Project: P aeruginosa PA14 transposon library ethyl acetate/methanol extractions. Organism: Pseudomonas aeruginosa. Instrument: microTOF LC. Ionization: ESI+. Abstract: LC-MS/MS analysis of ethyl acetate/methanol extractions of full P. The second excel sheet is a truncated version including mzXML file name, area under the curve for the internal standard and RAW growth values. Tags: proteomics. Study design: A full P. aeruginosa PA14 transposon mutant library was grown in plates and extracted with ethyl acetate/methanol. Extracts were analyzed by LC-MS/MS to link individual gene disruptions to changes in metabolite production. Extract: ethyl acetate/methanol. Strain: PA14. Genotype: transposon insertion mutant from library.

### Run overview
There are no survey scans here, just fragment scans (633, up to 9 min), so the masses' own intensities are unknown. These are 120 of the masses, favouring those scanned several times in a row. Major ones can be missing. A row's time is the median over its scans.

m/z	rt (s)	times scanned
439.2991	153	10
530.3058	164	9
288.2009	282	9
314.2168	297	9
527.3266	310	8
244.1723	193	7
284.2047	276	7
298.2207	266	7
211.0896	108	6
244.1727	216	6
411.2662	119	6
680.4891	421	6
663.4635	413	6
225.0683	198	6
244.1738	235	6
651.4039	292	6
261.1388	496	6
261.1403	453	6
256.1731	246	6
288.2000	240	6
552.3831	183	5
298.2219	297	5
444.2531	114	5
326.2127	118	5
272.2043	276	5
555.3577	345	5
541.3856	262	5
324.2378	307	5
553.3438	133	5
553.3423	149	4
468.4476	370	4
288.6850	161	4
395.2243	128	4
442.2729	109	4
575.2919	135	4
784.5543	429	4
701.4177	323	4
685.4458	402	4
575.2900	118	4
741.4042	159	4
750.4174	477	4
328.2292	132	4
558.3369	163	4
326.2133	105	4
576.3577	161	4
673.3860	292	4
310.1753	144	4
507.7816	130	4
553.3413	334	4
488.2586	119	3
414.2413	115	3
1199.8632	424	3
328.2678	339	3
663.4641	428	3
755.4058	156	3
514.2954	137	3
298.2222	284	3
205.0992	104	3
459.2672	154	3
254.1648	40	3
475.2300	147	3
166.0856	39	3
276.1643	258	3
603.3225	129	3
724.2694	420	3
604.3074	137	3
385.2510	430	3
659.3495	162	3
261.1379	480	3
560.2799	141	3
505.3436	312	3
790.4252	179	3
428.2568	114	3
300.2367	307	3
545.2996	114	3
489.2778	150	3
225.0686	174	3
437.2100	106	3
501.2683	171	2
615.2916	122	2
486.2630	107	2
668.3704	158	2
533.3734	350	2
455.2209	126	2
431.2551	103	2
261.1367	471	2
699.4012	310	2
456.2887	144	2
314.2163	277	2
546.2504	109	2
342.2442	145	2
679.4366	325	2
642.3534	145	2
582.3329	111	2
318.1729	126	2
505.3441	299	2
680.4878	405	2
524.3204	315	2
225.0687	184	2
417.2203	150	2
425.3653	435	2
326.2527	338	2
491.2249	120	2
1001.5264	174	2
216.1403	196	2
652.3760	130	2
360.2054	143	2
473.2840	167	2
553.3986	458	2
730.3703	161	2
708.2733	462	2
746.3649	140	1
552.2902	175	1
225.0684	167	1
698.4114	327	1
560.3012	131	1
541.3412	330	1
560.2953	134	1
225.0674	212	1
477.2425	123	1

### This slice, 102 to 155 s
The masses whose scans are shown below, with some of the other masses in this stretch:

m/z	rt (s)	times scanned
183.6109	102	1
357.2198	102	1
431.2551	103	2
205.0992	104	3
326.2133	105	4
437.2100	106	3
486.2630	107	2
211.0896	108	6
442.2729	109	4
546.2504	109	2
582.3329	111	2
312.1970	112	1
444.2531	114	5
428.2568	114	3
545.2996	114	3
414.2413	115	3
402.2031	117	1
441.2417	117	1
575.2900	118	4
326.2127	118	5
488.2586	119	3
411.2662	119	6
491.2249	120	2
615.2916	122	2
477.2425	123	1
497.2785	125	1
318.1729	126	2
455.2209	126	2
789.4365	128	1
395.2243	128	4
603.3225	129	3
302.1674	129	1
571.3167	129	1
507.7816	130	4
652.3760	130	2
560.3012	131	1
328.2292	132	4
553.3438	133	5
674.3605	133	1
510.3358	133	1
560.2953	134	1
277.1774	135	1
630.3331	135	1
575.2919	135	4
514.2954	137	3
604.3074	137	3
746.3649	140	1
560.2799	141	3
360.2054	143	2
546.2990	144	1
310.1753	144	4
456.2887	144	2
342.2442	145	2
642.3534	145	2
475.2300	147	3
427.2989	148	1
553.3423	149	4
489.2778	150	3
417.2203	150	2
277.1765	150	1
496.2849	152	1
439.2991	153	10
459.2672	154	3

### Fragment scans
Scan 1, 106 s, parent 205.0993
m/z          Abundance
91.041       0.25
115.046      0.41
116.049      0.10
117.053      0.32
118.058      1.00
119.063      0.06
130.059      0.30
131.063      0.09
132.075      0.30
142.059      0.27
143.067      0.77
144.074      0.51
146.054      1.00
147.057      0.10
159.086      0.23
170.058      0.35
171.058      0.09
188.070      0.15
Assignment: Ion formula probably C11H13N2O2+. This scan alone may not settle the call. Much of the strong signal is not assigned to this ion.

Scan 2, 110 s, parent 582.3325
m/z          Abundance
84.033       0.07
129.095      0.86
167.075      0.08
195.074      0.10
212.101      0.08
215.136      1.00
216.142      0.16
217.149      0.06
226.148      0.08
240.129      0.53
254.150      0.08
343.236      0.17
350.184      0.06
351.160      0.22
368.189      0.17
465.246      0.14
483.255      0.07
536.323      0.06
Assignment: Ion C26H44N7O8+, likely [M+H]+ of C26H43N7O8; structure open. This scan alone may not settle the call.
Peaks: 240.129 = C6H18N5O5+ | 254.150 = C12H20N3O3+ | 351.160 = C11H23N6O7+ | 483.255 = C21H35N6O7+ | 536.323 = C25H42N7O6+

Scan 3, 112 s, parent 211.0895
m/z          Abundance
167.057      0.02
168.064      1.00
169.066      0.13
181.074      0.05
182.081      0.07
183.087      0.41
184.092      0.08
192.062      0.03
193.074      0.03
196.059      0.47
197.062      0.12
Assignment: Ion formula probably C13H11N2O+. This scan alone may not settle the call. Much of the strong signal is not assigned to this ion.

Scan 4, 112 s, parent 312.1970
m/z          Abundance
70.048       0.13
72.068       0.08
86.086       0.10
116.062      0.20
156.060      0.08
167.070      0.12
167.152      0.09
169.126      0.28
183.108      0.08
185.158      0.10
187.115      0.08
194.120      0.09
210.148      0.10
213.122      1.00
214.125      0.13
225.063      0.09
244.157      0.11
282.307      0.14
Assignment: Ion formula probably C20H26NO2+. This scan alone may not settle the call. Much of the strong signal is not assigned to this ion.

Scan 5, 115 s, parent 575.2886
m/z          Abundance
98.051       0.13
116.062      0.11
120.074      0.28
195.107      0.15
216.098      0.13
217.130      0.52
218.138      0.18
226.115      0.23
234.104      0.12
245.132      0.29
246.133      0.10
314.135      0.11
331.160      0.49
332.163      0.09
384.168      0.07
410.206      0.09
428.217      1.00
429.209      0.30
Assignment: Likely NC(=O)CCC(NC(=O)C1CCCN1C(=O)C1CCCN1C(=O)C(N)Cc1ccccc1)C(=O)NC(CO)C(=O)O or a close isomer (C27H38N6O8, [M+H]+). Class: Polypeptides. This scan alone may not settle the call.
Peaks: 195.107 = C5H15N4O4+ | 216.098 = C8H14N3O4+ | 217.130 = C8H17N4O3+ | 226.115 = C5H16N5O5+ | 234.104 = C15H12N3+ | 245.132 = C19H17+

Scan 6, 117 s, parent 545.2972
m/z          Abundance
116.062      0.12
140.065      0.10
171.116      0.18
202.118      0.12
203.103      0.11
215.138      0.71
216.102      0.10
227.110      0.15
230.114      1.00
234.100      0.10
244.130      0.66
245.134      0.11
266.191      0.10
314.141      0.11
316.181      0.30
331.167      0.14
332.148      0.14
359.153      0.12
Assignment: Ion C23H41N6O9+, likely [M+H]+ of C23H40N6O9; structure open. Class: Carboxylic acids and derivatives. This scan alone may not settle the call.
Structure candidates for C23H40N6O9 [M+H]+, most likely first: 19% CC(C)C(NC(=O)C1CCCN1C(=O)C(NC(=O)C(CCC(N)=O)NC(=O)C(N)C(C)O)C(C)O)C(=O)O (in silico) | 81% none of these
Peaks: 171.116 = C13H15+ | 202.118 = C8H16N3O3+ | 215.138 = C10H19N2O3+ | 216.102 = C13H14NO2+ | 230.114 = C9H16N3O4+ | 244.130 = C10H18N3O4+ | 266.191 = C19H24N+ | 314.141 = C11H24NO9+ | 316.181 = C9H26N5O7+ | 331.167 = C11H27N2O9+ | 332.148 = C13H22N3O7+

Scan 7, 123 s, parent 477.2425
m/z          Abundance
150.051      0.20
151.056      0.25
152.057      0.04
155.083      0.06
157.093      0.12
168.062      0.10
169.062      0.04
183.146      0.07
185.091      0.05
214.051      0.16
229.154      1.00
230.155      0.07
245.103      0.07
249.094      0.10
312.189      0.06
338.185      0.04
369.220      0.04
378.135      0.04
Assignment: Ion C20H37N4O7S+, likely [M+H]+ of C20H36N4O7S; structure open. This scan alone may not settle the call.
Structure candidates for C20H36N4O7S [M+H]+, most likely first: 7% CCC(C)C(NC(=O)C1CCCN1C(=O)C(CCS(C)=O)NC(=O)C(N)C(C)O)C(=O)O (in silico) | 3% CC(C)CC(NC(=O)C1CCCN1C(=O)C(CCS(C)=O)NC(=O)C(N)C(C)O)C(=O)O (in silico) | 90% none of these
Peaks: 150.051 = C3H8N3O4+ | 151.056 = C12H7+ | 155.083 = C7H11N2O2+ | 168.062 = C3H10N3O5+ | 169.062 = C7H9N2O3+ | 185.091 = C8H13N2O3+ | 229.154 = C11H21N2O3+ | 378.135 = C14H24N3O7S+

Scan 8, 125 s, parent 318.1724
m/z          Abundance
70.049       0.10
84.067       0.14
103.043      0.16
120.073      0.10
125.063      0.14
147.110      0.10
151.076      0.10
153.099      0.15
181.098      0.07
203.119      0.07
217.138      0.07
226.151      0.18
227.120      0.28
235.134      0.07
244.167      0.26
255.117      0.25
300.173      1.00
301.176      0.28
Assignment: Ion formula probably C18H24NO4+. This scan alone may not settle the call. Much of the strong signal is not assigned to this ion.

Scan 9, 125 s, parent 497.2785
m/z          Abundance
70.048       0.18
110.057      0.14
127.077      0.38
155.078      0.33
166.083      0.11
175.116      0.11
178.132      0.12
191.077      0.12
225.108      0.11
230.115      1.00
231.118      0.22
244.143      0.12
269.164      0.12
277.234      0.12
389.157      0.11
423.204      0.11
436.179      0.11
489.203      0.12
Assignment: Ion formula probably C22H37N6O7+. May be an in-source fragment.
Peaks: 166.083 = C4H12N3O4+ | 191.077 = C5H11N4O4+ | 277.234 = C11H29N6O2+

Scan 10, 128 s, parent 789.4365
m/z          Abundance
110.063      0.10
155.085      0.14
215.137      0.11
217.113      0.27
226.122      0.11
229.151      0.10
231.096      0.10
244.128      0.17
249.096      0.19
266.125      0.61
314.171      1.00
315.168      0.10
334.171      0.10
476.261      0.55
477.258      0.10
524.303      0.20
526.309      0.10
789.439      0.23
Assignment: Ion formula probably C36H57N10O10+. This scan alone may not settle the call.
Peaks: 155.085 = C12H11+ | 226.122 = C15H16NO+

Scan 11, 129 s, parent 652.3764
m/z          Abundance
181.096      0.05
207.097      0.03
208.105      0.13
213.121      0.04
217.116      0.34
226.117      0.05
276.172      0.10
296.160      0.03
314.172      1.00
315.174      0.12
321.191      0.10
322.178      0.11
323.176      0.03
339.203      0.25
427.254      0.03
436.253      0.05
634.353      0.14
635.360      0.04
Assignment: Ion C30H50N7O9+, likely [M+H]+ of C30H49N7O9; structure open. Class: Polypeptides.
Structure candidates for C30H49N7O9 [M+H]+, most likely first: 13% CC(C)CC(NC(=O)C1CCCN1C(=O)C(N)CCC(N)=O)C(=O)N1CCCC1C(=O)N1CCCC1C(=O)NC(C(=O)O)C(C)O (in silico) | 87% none of these
Peaks: 208.105 = C5H14N5O4+ | 634.353 = C30H48N7O8+

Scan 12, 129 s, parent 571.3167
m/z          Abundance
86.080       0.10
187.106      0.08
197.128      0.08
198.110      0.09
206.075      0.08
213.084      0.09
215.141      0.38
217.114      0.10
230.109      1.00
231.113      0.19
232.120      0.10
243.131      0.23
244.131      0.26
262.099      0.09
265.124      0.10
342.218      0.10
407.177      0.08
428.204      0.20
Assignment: Ion C25H43N6O9+, likely [M+H]+ of C25H42N6O9; structure open. This scan alone may not settle the call.
Structure candidates for C25H42N6O9 [M+H]+, most likely first: 40% CCC(C)C(NC(=O)C(N)CCC(=O)O)C(=O)NC(C(=O)N1CCCC1C(=O)NC(CC(N)=O)C(=O)O)C(C)C | 60% none of these
Peaks: 197.128 = C10H17N2O2+ | 213.084 = C4H13N4O6+ | 243.131 = C6H19N4O6+ | 342.218 = C20H28N3O2+

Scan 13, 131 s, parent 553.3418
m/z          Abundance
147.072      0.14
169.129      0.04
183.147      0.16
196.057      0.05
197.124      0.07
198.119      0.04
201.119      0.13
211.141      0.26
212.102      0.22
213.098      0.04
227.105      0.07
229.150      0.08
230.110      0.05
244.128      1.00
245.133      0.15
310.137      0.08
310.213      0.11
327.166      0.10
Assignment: Tentatively CC(C)CC(N)C(=O)N1CCCC1C(=O)NC(C(=O)N1CCCC1C(=O)NC(CCC(N)=O)C(=O)O)C(C)C or a related isomer (C26H44N6O7, [M+H]+).
Peaks: 196.057 = C4H10N3O6+ | 197.124 = C5H17N4O4+ | 211.141 = C6H19N4O4+ | 212.102 = C9H14N3O3+ | 244.128 = C10H18N3O4+ | 310.213 = C16H28N3O3+

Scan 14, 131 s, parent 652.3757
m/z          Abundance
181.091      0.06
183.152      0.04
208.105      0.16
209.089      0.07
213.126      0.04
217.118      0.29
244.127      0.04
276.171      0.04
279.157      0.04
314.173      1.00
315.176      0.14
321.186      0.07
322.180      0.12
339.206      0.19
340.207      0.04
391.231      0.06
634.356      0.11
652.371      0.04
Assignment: Ion C30H50N7O9+, likely [M+H]+ of C30H49N7O9; structure open. Class: Polypeptides.
Structure candidates for C30H49N7O9 [M+H]+, most likely first: 13% CC(C)CC(NC(=O)C1CCCN1C(=O)C(N)CCC(N)=O)C(=O)N1CCCC1C(=O)N1CCCC1C(=O)NC(C(=O)O)C(C)O (in silico) | 87% none of these
Peaks: 208.105 = C5H14N5O4+ | 209.089 = C5H13N4O5+ | 634.356 = C30H48N7O8+ | 652.371 = C30H50N7O9+ (precursor)

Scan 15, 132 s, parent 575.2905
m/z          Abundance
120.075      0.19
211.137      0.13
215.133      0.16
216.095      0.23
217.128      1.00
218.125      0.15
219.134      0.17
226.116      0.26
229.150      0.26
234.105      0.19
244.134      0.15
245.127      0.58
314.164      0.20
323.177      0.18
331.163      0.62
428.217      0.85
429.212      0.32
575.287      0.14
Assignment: Tentatively NC(=O)CCC(NC(=O)C1CCCN1C(=O)C1CCCN1C(=O)C(N)Cc1ccccc1)C(=O)NC(CO)C(=O)O or a related isomer (C27H38N6O8, [M+H]+). Class: Polypeptides. This scan alone may not settle the call.
Peaks: 217.128 = C8H17N4O3+ | 218.125 = C7H16N5O3+ | 234.105 = C15H12N3+ | 244.134 = C15H18NO2+ | 245.127 = C14H17N2O2+ | 575.287 = C27H39N6O8+ (precursor)

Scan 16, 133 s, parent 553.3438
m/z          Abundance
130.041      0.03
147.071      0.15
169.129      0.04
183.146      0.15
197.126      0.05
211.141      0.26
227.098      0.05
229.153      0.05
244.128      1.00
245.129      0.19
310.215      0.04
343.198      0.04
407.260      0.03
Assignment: Tentatively CC(C)CC(N)C(=O)N1CCCC1C(=O)NC(C(=O)N1CCCC1C(=O)NC(CCC(N)=O)C(=O)O)C(C)C or a related isomer (C26H44N6O7, [M+H]+).
Peaks: 211.141 = C6H19N4O4+ | 227.098 = C5H15N4O6+ | 229.153 = C11H21N2O3+ | 244.128 = C10H18N3O4+

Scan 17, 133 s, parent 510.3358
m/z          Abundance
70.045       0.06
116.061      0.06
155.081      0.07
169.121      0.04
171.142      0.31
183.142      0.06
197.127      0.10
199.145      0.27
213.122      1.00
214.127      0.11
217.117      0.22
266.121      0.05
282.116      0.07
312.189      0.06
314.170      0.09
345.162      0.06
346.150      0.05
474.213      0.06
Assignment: Ion formula probably C25H44N5O6+. This scan alone may not settle the call.
Structure candidates for C25H43N5O6 [M+H]+, most likely first: 46% CC(C)C(N)C(=O)NC(C(=O)NC(C(=O)N1CCCC1C(=O)N1CCCC1C(=O)O)C(C)C)C(C)C | 54% none of these
Peaks: 155.081 = C7H11N2O2+ | 197.127 = C10H17N2O2+ | 199.145 = C10H19N2O2+ | 217.117 = C9H17N2O4+ | 314.170 = C14H24N3O5+

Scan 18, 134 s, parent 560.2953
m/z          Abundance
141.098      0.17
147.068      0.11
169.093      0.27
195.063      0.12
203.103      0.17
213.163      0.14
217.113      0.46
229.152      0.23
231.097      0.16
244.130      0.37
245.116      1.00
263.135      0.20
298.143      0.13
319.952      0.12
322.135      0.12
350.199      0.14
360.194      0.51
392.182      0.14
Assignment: Ion C24H42N5O10+, likely [M+H]+ of C24H41N5O10; structure open. Class: Polypeptides. This scan alone may not settle the call.
Structure candidates for C24H41N5O10 [M+H]+, most likely first: 11% CCC(C)C(NC(=O)C(CCC(=O)O)NC(=O)C(N)C(C)O)C(=O)N1CCCC1C(=O)NC(C(=O)O)C(C)O (in silico) | 7% CC(C)CC(NC(=O)C(CCC(=O)O)NC(=O)C(N)C(C)O)C(=O)N1CCCC1C(=O)NC(C(=O)O)C(C)O (in silico) | 82% none of these
Peaks: 203.103 = C8H15N2O4+ | 213.163 = C16H21+ | 231.097 = C9H15N2O5+ | 263.135 = C9H19N4O5+ | 322.135 = C10H20N5O7+

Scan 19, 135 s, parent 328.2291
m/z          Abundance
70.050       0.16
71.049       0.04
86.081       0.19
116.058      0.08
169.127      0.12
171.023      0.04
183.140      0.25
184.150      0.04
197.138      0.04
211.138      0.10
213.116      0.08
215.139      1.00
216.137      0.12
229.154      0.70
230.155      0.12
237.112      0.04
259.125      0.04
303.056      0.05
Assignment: Ion formula probably C21H30NO2+. The call may need more than this one scan. Much of the strong signal is not assigned to this ion.

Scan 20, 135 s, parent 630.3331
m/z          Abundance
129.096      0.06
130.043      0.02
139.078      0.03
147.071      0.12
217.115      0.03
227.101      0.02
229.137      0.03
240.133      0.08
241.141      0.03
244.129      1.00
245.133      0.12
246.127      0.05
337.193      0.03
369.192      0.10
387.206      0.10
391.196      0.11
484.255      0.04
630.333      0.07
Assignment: Ion formula probably C30H44N7O8+. This scan alone may not settle the call.
Structure candidates for C30H43N7O8 [M+H]+, most likely first: 14% NCCCCC(NC(=O)C1CCC(=O)N1)C(=O)NC(Cc1ccccc1)C(=O)N1CCCC1C(=O)NC(CCC(N)=O)C(=O)O (in silico) | 86% none of these
Peaks: 246.127 = C18H16N+

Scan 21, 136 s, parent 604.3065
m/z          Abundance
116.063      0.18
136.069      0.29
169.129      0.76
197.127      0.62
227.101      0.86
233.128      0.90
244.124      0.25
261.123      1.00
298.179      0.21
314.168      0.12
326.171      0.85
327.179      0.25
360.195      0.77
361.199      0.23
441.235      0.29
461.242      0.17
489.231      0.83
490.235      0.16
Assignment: Likely beta-casochemotide-1, CC(C)C(NC(=O)C1CCCN1C(=O)C(N)Cc1ccc(O)cc1)C(=O)NC(CCC(=O)O)C(=O)N1CCCC1C(=O)O or a close isomer (C29H41N5O9, [M+H]+). Class: Polypeptides.
Peaks: 197.127 = C10H17N2O2+ | 227.101 = C10H15N2O4+ | 233.128 = C13H17N2O2+ | 244.124 = C5H18N5O6+ | 261.123 = C14H17N2O3+ | 489.231 = C24H33N4O7+

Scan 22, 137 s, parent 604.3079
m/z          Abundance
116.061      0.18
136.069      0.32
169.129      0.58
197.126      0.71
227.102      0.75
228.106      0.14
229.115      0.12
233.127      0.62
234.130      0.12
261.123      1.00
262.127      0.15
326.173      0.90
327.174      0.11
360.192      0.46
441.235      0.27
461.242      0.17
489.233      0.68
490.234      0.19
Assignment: Likely beta-casochemotide-1, CC(C)C(NC(=O)C1CCCN1C(=O)C(N)Cc1ccc(O)cc1)C(=O)NC(CCC(=O)O)C(=O)N1CCCC1C(=O)O or a close isomer (C29H41N5O9, [M+H]+). Class: Polypeptides.
Peaks: 227.102 = C10H15N2O4+ | 229.115 = C5H17N4O6+ | 233.127 = C13H17N2O2+ | 261.123 = C14H17N2O3+ | 489.233 = C24H33N4O7+

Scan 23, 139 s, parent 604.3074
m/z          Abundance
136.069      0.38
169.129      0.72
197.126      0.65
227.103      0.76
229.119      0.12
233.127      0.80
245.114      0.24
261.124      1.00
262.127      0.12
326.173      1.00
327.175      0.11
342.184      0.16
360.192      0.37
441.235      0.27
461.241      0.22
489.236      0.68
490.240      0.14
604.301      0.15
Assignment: Likely beta-casochemotide-1, CC(C)C(NC(=O)C1CCCN1C(=O)C(N)Cc1ccc(O)cc1)C(=O)NC(CCC(=O)O)C(=O)N1CCCC1C(=O)O or a close isomer (C29H41N5O9, [M+H]+). Class: Polypeptides.
Peaks: 197.126 = C5H17N4O4+ | 227.103 = C10H15N2O4+ | 229.119 = C10H17N2O4+ | 233.127 = C13H17N2O2+ | 245.114 = C10H17N2O5+ | 261.124 = C14H17N2O3+ | 489.236 = C24H33N4O7+ | 604.301 = C29H42N5O9+ (precursor)

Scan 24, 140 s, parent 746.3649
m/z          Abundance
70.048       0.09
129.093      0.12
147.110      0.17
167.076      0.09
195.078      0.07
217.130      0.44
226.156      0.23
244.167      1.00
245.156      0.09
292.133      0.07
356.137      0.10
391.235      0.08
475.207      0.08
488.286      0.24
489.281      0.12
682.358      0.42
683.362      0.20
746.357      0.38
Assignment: Ion formula probably C35H52N7O9S+. This scan alone may not settle the call.
Structure candidates for C35H51N7O9S [M+H]+, most likely first: 12% CS(=O)CCC(NC(=O)C1CCC(=O)N1)C(=O)N1CCCC1C(=O)NC(Cc1ccccc1)C(=O)N1CCCC1C(=O)NC(CCCCN)C(=O)O (in silico) | 88% none of these
Peaks: 129.093 = C7H13O2+ | 217.130 = C8H17N4O3+ | 226.156 = C11H20N3O2+ | 746.357 = C35H52N7O9S+ (precursor)

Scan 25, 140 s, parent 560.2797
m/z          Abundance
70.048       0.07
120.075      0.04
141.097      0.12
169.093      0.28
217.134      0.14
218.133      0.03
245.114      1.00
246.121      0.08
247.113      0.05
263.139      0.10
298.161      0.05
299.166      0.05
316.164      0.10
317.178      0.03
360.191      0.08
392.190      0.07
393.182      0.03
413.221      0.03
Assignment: Likely CC(N)C(=O)N1CCCC1C(=O)NC(Cc1ccccc1)C(=O)N1CCCC1C(=O)NC(CCC(=O)O)C(=O)O or a close isomer (C27H37N5O8, [M+H]+).
Peaks: 120.075 = C3H10N3O2+ | 217.134 = C13H17N2O+ | 245.114 = C10H17N2O5+ | 247.113 = C18H15O+ | 263.139 = C14H19N2O3+ | 299.166 = C19H23O3+

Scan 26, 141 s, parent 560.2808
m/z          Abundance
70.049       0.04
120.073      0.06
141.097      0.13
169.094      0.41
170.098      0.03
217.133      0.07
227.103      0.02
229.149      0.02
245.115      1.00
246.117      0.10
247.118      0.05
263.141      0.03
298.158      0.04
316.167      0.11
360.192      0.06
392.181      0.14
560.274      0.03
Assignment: Likely CC(N)C(=O)N1CCCC1C(=O)NC(Cc1ccccc1)C(=O)N1CCCC1C(=O)NC(CCC(=O)O)C(=O)O or a close isomer (C27H37N5O8, [M+H]+). Class: Polypeptides.
Peaks: 217.133 = C13H17N2O+ | 560.274 = C27H38N5O8+ (precursor)

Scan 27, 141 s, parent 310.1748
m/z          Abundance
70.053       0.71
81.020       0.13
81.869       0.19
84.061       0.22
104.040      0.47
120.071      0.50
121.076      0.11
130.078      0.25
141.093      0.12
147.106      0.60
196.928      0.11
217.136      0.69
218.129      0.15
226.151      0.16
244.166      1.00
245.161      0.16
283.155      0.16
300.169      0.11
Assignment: Ion formula probably C19H21FN3+. This scan alone may not settle the call. Much of the strong signal is not assigned to this ion.

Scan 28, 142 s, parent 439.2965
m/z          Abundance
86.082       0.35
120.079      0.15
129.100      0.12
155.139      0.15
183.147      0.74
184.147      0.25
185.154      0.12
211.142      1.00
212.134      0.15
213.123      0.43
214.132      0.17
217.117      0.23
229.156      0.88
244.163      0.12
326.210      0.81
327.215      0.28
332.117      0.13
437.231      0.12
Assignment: Ion C22H39N4O5+, likely [M+H]+ of C22H38N4O5; structure open. Class: Polypeptides. This scan alone may not settle the call.
Structure candidates for C22H38N4O5 [M+H]+, most likely first: 6% CCC(C)C(N)C(=O)N1CCCC1C(=O)NC(CC(C)C)C(=O)N1CCCC1C(=O)O (in silico) | 5% CC(C)CC(N)C(=O)N1CCCC1C(=O)NC(CC(C)C)C(=O)N1CCCC1C(=O)O (in silico) | 3% CCC(C)C(NC(=O)C1CCCN1C(=O)C(N)CC(C)C)C(=O)N1CCCC1C(=O)O (in silico) | 86% none of these
Peaks: 120.079 = C8H10N+ | 183.147 = C10H19N2O+ | 213.123 = C10H17N2O3+ | 217.117 = C9H17N2O4+

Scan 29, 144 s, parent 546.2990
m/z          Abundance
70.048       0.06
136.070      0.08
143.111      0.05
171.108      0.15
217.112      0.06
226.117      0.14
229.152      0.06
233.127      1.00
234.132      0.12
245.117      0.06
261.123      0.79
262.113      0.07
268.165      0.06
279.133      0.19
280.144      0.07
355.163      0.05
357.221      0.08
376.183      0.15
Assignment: Ion formula probably C27H40N5O7+. This scan alone may not settle the call.
Structure candidates for C27H39N5O7 [M+H]+, most likely first: 39% CC(N)C(=O)NC(C(=O)N1CCCC1C(=O)NC(Cc1ccc(O)cc1)C(=O)N1CCCC1C(=O)O)C(C)C | 61% none of these
Peaks: 136.070 = C3H10N3O3+ | 245.117 = C15H17O3+ | 261.123 = C14H17N2O3+ | 262.113 = C8H16N5O5+ | 268.165 = C13H22N3O3+ | 279.133 = C14H19N2O4+

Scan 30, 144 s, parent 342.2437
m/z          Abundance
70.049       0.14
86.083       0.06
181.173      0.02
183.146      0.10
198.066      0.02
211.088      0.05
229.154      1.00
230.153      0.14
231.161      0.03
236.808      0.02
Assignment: Ion formula probably C22H32NO2+. This scan alone may not settle the call. Much of the strong signal is not assigned to this ion.

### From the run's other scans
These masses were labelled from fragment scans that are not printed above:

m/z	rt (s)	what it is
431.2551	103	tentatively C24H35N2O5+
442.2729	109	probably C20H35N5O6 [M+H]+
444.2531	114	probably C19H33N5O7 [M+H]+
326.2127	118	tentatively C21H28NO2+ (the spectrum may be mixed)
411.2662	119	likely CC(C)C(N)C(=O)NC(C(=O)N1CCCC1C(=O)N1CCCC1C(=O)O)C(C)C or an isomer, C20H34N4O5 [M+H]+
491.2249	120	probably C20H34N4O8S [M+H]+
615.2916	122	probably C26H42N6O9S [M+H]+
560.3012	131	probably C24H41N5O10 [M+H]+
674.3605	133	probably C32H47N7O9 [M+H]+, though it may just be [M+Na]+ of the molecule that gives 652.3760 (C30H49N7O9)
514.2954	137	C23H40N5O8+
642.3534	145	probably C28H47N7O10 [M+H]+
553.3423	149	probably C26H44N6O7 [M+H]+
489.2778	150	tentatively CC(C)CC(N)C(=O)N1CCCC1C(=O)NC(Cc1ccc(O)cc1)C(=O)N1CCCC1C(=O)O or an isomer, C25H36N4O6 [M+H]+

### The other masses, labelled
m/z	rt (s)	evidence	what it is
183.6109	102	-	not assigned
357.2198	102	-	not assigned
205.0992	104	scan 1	tentatively C11H13N2O2+ (the spectrum may be mixed)
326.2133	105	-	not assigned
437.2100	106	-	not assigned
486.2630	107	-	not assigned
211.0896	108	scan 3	tentatively C13H11N2O+ (the spectrum may be mixed)
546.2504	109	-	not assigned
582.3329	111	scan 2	probably C26H43N7O8 [M+H]+
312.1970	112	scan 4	tentatively C20H26NO2+ (the spectrum may be mixed)
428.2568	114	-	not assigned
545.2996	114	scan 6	probably C23H40N6O9 [M+H]+
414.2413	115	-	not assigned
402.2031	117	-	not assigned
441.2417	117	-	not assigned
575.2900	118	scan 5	likely NC(=O)CCC(NC(=O)C1CCCN1C(=O)C1CCCN1C(=O)C(N)Cc1ccccc1)C(=O)NC(CO)C(=O)O or an isomer, C27H38N6O8 [M+H]+
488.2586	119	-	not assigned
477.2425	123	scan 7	probably C20H36N4O7S [M+H]+
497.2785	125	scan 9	tentatively C22H37N6O7+
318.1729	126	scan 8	tentatively C18H24NO4+ (the spectrum may be mixed)
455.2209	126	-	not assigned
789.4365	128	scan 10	tentatively C36H57N10O10+
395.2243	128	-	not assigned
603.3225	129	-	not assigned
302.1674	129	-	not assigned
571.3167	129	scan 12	probably C25H42N6O9 [M+H]+
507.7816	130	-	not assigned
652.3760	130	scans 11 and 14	probably C30H49N7O9 [M+H]+
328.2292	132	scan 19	tentatively C21H30NO2+ (the spectrum may be mixed)
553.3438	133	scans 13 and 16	tentatively CC(C)CC(N)C(=O)N1CCCC1C(=O)NC(C(=O)N1CCCC1C(=O)NC(CCC(N)=O)C(=O)O)C(C)C or an isomer, C26H44N6O7 [M+H]+
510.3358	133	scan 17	tentatively C25H44N5O6+
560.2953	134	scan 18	probably C24H41N5O10 [M+H]+
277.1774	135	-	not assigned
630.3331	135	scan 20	tentatively C30H44N7O8+
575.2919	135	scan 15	tentatively NC(=O)CCC(NC(=O)C1CCCN1C(=O)C1CCCN1C(=O)C(N)Cc1ccccc1)C(=O)NC(CO)C(=O)O or an isomer, C27H38N6O8 [M+H]+
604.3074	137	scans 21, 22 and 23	likely beta-casochemotide-1 or an isomer, C29H41N5O9 [M+H]+
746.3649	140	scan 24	tentatively C35H52N7O9S+
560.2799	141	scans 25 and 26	likely CC(N)C(=O)N1CCCC1C(=O)NC(Cc1ccccc1)C(=O)N1CCCC1C(=O)NC(CCC(=O)O)C(=O)O or an isomer, C27H37N5O8 [M+H]+
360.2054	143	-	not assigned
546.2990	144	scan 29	tentatively C27H40N5O7+
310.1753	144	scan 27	tentatively C19H21FN3+ (the spectrum may be mixed)
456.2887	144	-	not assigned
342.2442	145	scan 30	tentatively C22H32NO2+ (the spectrum may be mixed)
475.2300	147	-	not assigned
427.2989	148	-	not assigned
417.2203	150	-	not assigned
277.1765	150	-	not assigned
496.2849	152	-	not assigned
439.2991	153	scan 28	probably C22H38N4O5 [M+H]+
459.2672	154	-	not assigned